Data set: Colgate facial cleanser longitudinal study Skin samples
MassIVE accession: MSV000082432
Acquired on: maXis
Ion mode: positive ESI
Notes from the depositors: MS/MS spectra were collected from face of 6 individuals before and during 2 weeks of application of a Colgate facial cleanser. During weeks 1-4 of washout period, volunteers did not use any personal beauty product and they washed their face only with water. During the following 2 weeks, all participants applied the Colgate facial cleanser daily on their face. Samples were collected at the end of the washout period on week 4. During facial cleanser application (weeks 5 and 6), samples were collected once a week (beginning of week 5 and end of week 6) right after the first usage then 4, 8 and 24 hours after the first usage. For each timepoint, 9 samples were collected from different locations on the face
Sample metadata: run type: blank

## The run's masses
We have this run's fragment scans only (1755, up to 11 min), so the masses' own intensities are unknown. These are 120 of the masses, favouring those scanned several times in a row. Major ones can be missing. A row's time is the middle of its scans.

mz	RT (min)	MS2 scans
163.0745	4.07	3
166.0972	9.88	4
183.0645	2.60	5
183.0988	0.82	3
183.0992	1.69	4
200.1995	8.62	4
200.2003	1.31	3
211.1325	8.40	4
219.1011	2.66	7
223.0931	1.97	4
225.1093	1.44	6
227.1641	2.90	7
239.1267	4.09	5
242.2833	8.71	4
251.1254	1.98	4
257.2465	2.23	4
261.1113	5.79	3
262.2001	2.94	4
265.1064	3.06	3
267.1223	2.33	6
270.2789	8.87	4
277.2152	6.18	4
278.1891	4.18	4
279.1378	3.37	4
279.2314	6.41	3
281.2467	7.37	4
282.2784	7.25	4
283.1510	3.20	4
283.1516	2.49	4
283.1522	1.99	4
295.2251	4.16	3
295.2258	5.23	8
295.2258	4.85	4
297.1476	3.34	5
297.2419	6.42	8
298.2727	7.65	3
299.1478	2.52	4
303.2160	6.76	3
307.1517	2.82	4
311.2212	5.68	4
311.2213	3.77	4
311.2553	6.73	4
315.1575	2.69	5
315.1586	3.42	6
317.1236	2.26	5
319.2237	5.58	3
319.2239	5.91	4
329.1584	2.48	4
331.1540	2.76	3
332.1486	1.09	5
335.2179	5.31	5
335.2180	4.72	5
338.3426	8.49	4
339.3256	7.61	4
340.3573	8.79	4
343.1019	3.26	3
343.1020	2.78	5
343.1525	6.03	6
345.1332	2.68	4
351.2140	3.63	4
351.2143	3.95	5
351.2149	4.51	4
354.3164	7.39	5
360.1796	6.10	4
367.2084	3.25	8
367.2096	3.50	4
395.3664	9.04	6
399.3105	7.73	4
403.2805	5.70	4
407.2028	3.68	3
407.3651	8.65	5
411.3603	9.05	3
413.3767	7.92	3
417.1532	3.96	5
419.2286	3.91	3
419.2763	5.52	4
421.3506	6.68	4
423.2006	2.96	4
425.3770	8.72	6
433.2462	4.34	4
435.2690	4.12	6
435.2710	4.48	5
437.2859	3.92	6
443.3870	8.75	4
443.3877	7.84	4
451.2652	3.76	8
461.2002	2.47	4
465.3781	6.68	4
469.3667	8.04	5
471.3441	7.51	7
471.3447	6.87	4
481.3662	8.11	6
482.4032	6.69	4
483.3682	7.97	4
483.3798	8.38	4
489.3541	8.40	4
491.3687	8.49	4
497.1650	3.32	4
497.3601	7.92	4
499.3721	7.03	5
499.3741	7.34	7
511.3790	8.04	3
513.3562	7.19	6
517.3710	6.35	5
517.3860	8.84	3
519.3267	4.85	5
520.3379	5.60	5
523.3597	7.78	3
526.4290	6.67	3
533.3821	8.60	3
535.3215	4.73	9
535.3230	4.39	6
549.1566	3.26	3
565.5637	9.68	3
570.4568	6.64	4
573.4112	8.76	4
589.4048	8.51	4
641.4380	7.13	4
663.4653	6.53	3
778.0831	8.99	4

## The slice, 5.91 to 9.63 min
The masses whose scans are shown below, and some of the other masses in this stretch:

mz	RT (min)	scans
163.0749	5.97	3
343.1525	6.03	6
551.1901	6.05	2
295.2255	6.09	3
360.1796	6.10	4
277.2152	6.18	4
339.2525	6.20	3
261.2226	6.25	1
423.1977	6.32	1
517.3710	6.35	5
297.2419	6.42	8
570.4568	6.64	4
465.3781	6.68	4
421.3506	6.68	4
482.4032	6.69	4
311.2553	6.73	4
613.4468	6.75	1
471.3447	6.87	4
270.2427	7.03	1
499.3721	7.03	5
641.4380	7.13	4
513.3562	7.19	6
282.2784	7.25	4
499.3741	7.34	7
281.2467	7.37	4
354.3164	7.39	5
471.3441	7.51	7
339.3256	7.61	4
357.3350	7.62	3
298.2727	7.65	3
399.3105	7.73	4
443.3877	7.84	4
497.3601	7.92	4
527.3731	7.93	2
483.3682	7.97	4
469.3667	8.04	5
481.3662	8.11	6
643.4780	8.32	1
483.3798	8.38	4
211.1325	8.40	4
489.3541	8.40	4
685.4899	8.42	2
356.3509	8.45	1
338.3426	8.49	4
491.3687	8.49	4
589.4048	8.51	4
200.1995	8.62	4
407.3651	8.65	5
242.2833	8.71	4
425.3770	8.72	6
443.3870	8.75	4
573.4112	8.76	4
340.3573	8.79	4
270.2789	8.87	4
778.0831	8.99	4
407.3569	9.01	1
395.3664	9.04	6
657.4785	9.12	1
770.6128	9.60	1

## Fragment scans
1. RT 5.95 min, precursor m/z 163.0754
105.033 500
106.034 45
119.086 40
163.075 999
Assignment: Composition C10H11O2+; not identified further. Possibly formed in the source.
Peaks: 163.075 = precursor; 119.086 = C9H11+ loss of CO2; 105.033 = C7H5O+ loss of C3H6O

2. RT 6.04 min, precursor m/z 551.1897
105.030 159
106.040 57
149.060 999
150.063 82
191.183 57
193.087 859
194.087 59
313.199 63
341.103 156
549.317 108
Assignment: C30H31O10+; most likely C30H30O10 as [M+H]+. No structure assigned. Likely class: Benzene and substituted derivatives.
Peaks: 341.103 = C19H17O6+; 193.087 = C11H13O3+; 149.060 = C9H9O2+
Possible structures for C30H30O10 [M+H]+ (probability): O=C(OCCOCCOC(=O)c1ccccc1C(=O)OCCOCCOC(=O)c1ccccc1)c1ccccc1 (in silico) 22%; none of these 78%

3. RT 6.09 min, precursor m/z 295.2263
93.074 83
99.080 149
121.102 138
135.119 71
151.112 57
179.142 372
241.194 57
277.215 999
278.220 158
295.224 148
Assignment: C18H31O3+; most likely C18H30O3 as [M+H]+. No structure assigned.
Peaks: 295.224 = precursor; 277.215 = C18H29O2+ loss of H2O; 241.194 = C18H25+ loss of 3 H2O; 179.142 = C12H19O+; 151.112 = C10H15O+; 121.102 = C9H13+; 99.080 = C6H11O+

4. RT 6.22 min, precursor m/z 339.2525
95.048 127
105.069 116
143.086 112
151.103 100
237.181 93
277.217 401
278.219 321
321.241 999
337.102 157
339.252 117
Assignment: Composition C20H35O4+; not identified further.
Peaks: 339.252 = precursor; 321.241 = C20H33O3+ loss of H2O; 277.217 = C18H29O2+ loss of C2H6O2; 143.086 = C11H11+; 105.069 = C8H9+; 95.048 = C6H7O+

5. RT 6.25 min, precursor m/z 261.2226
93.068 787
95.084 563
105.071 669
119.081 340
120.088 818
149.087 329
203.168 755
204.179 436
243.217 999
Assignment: Best ion formula, uncertain: C18H29O+. Another ion of the same compound would help confirm this.

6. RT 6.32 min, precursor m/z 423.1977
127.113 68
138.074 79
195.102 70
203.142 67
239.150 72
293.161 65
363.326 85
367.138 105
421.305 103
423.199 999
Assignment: Best ion formula, uncertain: C20H32NaO8+.

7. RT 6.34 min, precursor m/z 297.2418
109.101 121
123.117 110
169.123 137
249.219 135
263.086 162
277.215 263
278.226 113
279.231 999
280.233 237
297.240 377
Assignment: Composition C18H33O3+; not identified further.
Peaks: 297.240 = precursor; 279.231 = C18H31O2+ loss of H2O; 249.219 = C17H29O+ loss of CH4O2; 169.123 = C10H17O2+; 123.117 = C9H15+; 109.101 = C8H13+

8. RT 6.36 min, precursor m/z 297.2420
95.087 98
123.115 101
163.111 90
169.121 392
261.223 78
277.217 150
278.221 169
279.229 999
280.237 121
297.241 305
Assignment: C18H33O3+; most likely C18H32O3 as [M+H]+. No structure assigned.
Peaks: 297.241 = precursor; 279.229 = C18H31O2+ loss of H2O; 169.121 = C10H17O2+; 163.111 = C11H15O+; 95.087 = C7H11+

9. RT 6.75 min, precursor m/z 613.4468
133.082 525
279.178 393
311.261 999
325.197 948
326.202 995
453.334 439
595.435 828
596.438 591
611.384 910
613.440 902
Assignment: Best ion formula, uncertain: C38H61O6+.

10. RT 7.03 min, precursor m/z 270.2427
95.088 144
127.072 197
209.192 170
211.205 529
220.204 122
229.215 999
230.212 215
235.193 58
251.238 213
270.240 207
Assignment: Composition C16H32NO2+; not identified further.
Peaks: 270.240 = precursor; 230.212 = C13H28NO2+ loss of C3H4; 229.215 = C14H29O2+ loss of C2H3N; 220.204 = C15H26N+; 211.205 = C14H27O+ loss of C2H5NO

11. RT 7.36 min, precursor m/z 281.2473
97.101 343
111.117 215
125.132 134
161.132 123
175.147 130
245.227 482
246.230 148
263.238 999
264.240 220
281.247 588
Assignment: Composition C18H33O2+; not identified further. Likely class: Fatty Acyls.
Peaks: 281.247 = precursor; 263.238 = C18H31O+ loss of H2O; 245.227 = C18H29+ loss of 2 H2O; 125.132 = C9H17+; 111.117 = C8H15+; 97.101 = C7H13+

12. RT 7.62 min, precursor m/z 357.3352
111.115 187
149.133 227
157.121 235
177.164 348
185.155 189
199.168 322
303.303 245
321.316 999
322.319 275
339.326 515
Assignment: C22H45O3+; most likely C22H44O3 as [M+H]+. No structure assigned. Likely class: Fatty Acyls.
Peaks: 339.326 = C22H43O2+ loss of H2O; 321.316 = C22H41O+ loss of 2 H2O; 303.303 = C22H39+ loss of 3 H2O; 199.168 = C12H23O2+; 185.155 = C11H21O2+; 177.164 = C13H21+; 157.121 = C9H17O2+; 149.133 = C11H17+

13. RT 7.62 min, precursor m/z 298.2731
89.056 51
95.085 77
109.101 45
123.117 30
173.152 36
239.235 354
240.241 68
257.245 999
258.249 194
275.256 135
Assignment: Composition C18H36NO2+; not identified further.
Peaks: 257.245 = C16H33O2+ loss of C2H3N; 239.235 = C16H31O+ loss of C2H5NO; 109.101 = C8H13+; 95.085 = C7H11+

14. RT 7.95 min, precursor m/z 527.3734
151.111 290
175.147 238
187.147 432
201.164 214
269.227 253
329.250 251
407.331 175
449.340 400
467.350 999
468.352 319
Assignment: Composition C33H51O5+; not identified further.
Peaks: 467.350 = C31H47O3+ loss of C2H4O2; 449.340 = C31H45O2+ loss of C2H6O3; 407.331 = C29H43O+; 269.227 = C20H29+; 201.164 = C15H21+; 187.147 = C14H19+; 175.147 = C13H19+; 151.111 = C10H15O+
Possible structures for C33H50O5 [M+H]+ (probability): COC(=O)C12CCC3(C)C(=CCC4C5(C)CCC(=O)C(C)(C)C5CCC43C)C1CC(C)(C)C(OC(C)=O)C2 6%; COC(=O)C12CCC(C)=C(C=CC34OC3(C)CCC3C(C)(C)C(OC(C)=O)CCC34C)C1CC(C)(C)CC2 5%; none of these 89%

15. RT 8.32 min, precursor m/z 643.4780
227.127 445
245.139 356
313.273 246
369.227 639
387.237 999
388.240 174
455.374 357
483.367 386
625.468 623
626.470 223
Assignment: C36H67O9+; most likely C36H66O9 as [M+H]+. No structure assigned.
Peaks: 625.468 = C36H65O8+ loss of H2O; 483.367 = C28H51O6+; 455.374 = C27H51O5+; 387.237 = C20H35O7+; 369.227 = C20H33O6+; 313.273 = C19H37O3+; 245.139 = C12H21O5+; 227.127 = C12H19O4+

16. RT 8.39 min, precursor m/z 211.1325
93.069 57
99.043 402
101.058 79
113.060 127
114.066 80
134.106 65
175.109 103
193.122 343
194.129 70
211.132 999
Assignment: Composition C12H19O3+; not identified further.
Peaks: 211.132 = precursor; 193.122 = C12H17O2+ loss of H2O; 113.060 = C6H9O2+ loss of C6H10O; 101.058 = C5H9O2+; 99.043 = C5H7O2+; 93.069 = C7H9+

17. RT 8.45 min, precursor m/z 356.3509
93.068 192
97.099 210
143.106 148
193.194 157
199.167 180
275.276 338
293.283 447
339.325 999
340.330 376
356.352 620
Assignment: Composition C22H46NO2+; not identified further. Likely class: Fatty Acyls.
Peaks: 356.352 = precursor; 339.325 = C22H43O2+ loss of NH3; 293.283 = C20H37O+; 193.194 = C14H25+; 143.106 = C8H15O2+

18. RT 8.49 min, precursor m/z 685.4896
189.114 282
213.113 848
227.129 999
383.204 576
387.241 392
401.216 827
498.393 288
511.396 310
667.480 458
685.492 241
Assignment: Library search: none. Ranked ion formulas (unconfirmed): C37H70N2O7P+, score 0.39. Losses from the precursor: H2O to 667.480.

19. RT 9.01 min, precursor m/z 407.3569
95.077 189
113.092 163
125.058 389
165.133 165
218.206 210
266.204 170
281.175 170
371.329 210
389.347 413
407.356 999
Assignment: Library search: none. No formula scored well. Losses from the precursor: H2O to 389.347.

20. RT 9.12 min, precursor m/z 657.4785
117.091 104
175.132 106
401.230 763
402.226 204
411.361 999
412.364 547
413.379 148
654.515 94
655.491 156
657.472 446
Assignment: Best ion formula, uncertain: C33H69O12+. This spectrum alone may not be enough to confirm it. Much of the strong signal is not assigned to this ion.

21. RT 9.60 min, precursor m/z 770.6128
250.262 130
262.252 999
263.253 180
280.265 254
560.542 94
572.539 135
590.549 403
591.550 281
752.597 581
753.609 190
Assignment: C44H84NO9+; most likely C44H83NO9 as [M+H]+. No structure assigned. Likely class: Sphingolipids.
Peaks: 752.597 = C44H82NO8+ loss of H2O; 591.550 = C42H71O+; 590.549 = C38H72NO3+; 572.539 = C38H70NO2+; 560.542 = C37H70NO2+; 280.265 = C18H34NO+; 262.252 = C18H32N+

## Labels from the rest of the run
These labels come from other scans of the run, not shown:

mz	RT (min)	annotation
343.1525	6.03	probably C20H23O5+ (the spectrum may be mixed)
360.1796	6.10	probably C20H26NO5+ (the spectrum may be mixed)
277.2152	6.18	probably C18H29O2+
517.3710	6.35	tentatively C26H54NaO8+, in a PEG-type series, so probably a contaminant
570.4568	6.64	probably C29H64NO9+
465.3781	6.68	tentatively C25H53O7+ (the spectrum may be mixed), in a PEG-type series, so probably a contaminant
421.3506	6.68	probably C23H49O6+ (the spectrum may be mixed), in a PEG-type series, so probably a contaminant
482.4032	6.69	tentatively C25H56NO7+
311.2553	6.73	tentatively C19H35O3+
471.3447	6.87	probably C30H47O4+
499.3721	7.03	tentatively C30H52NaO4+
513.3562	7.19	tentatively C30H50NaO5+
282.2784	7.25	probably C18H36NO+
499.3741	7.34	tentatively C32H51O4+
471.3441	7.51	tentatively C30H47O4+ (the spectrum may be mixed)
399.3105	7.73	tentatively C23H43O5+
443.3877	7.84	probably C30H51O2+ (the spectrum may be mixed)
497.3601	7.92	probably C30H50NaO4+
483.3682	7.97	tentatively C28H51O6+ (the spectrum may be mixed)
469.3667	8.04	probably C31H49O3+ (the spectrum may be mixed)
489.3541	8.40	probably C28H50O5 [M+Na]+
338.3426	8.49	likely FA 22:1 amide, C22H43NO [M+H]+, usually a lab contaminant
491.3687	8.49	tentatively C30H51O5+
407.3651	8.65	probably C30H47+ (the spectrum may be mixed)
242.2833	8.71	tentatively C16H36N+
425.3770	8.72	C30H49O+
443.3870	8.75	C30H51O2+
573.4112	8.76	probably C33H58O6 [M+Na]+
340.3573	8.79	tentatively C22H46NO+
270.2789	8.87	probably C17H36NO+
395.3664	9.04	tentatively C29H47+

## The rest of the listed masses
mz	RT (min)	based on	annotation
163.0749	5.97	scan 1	C10H11O2+
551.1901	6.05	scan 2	probably C30H30O10 [M+H]+
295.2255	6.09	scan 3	probably C18H30O3 [M+H]+
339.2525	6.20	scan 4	C20H35O4+
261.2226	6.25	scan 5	tentatively C18H29O+
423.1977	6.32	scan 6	tentatively C20H32NaO8+
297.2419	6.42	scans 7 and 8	probably C18H32O3 [M+H]+
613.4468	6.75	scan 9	tentatively C38H61O6+
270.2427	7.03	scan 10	C16H32NO2+
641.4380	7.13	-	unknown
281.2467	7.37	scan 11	C18H33O2+
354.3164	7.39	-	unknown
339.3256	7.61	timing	probably [M+H-H2O]+ of the molecule that gives 357.3350 (C22H44O3)
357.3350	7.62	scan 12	probably C22H44O3 [M+H]+
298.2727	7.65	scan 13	C18H36NO2+
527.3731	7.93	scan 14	C33H51O5+
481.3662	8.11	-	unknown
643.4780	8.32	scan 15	probably C36H66O9 [M+H]+
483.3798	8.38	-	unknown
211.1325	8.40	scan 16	C12H19O3+
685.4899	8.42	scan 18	unknown
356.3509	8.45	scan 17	C22H46NO2+
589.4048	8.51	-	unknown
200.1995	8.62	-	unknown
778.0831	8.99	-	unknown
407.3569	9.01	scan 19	unknown
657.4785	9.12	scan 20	tentatively C33H69O12+ (the spectrum may be mixed)
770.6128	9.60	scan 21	probably C44H83NO9 [M+H]+

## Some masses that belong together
- At 7.62 min, 2 masses probably come from one molecule, C22H44O3: 357.3350 [M+H]+ and 339.3256 [M+H-H2O]+.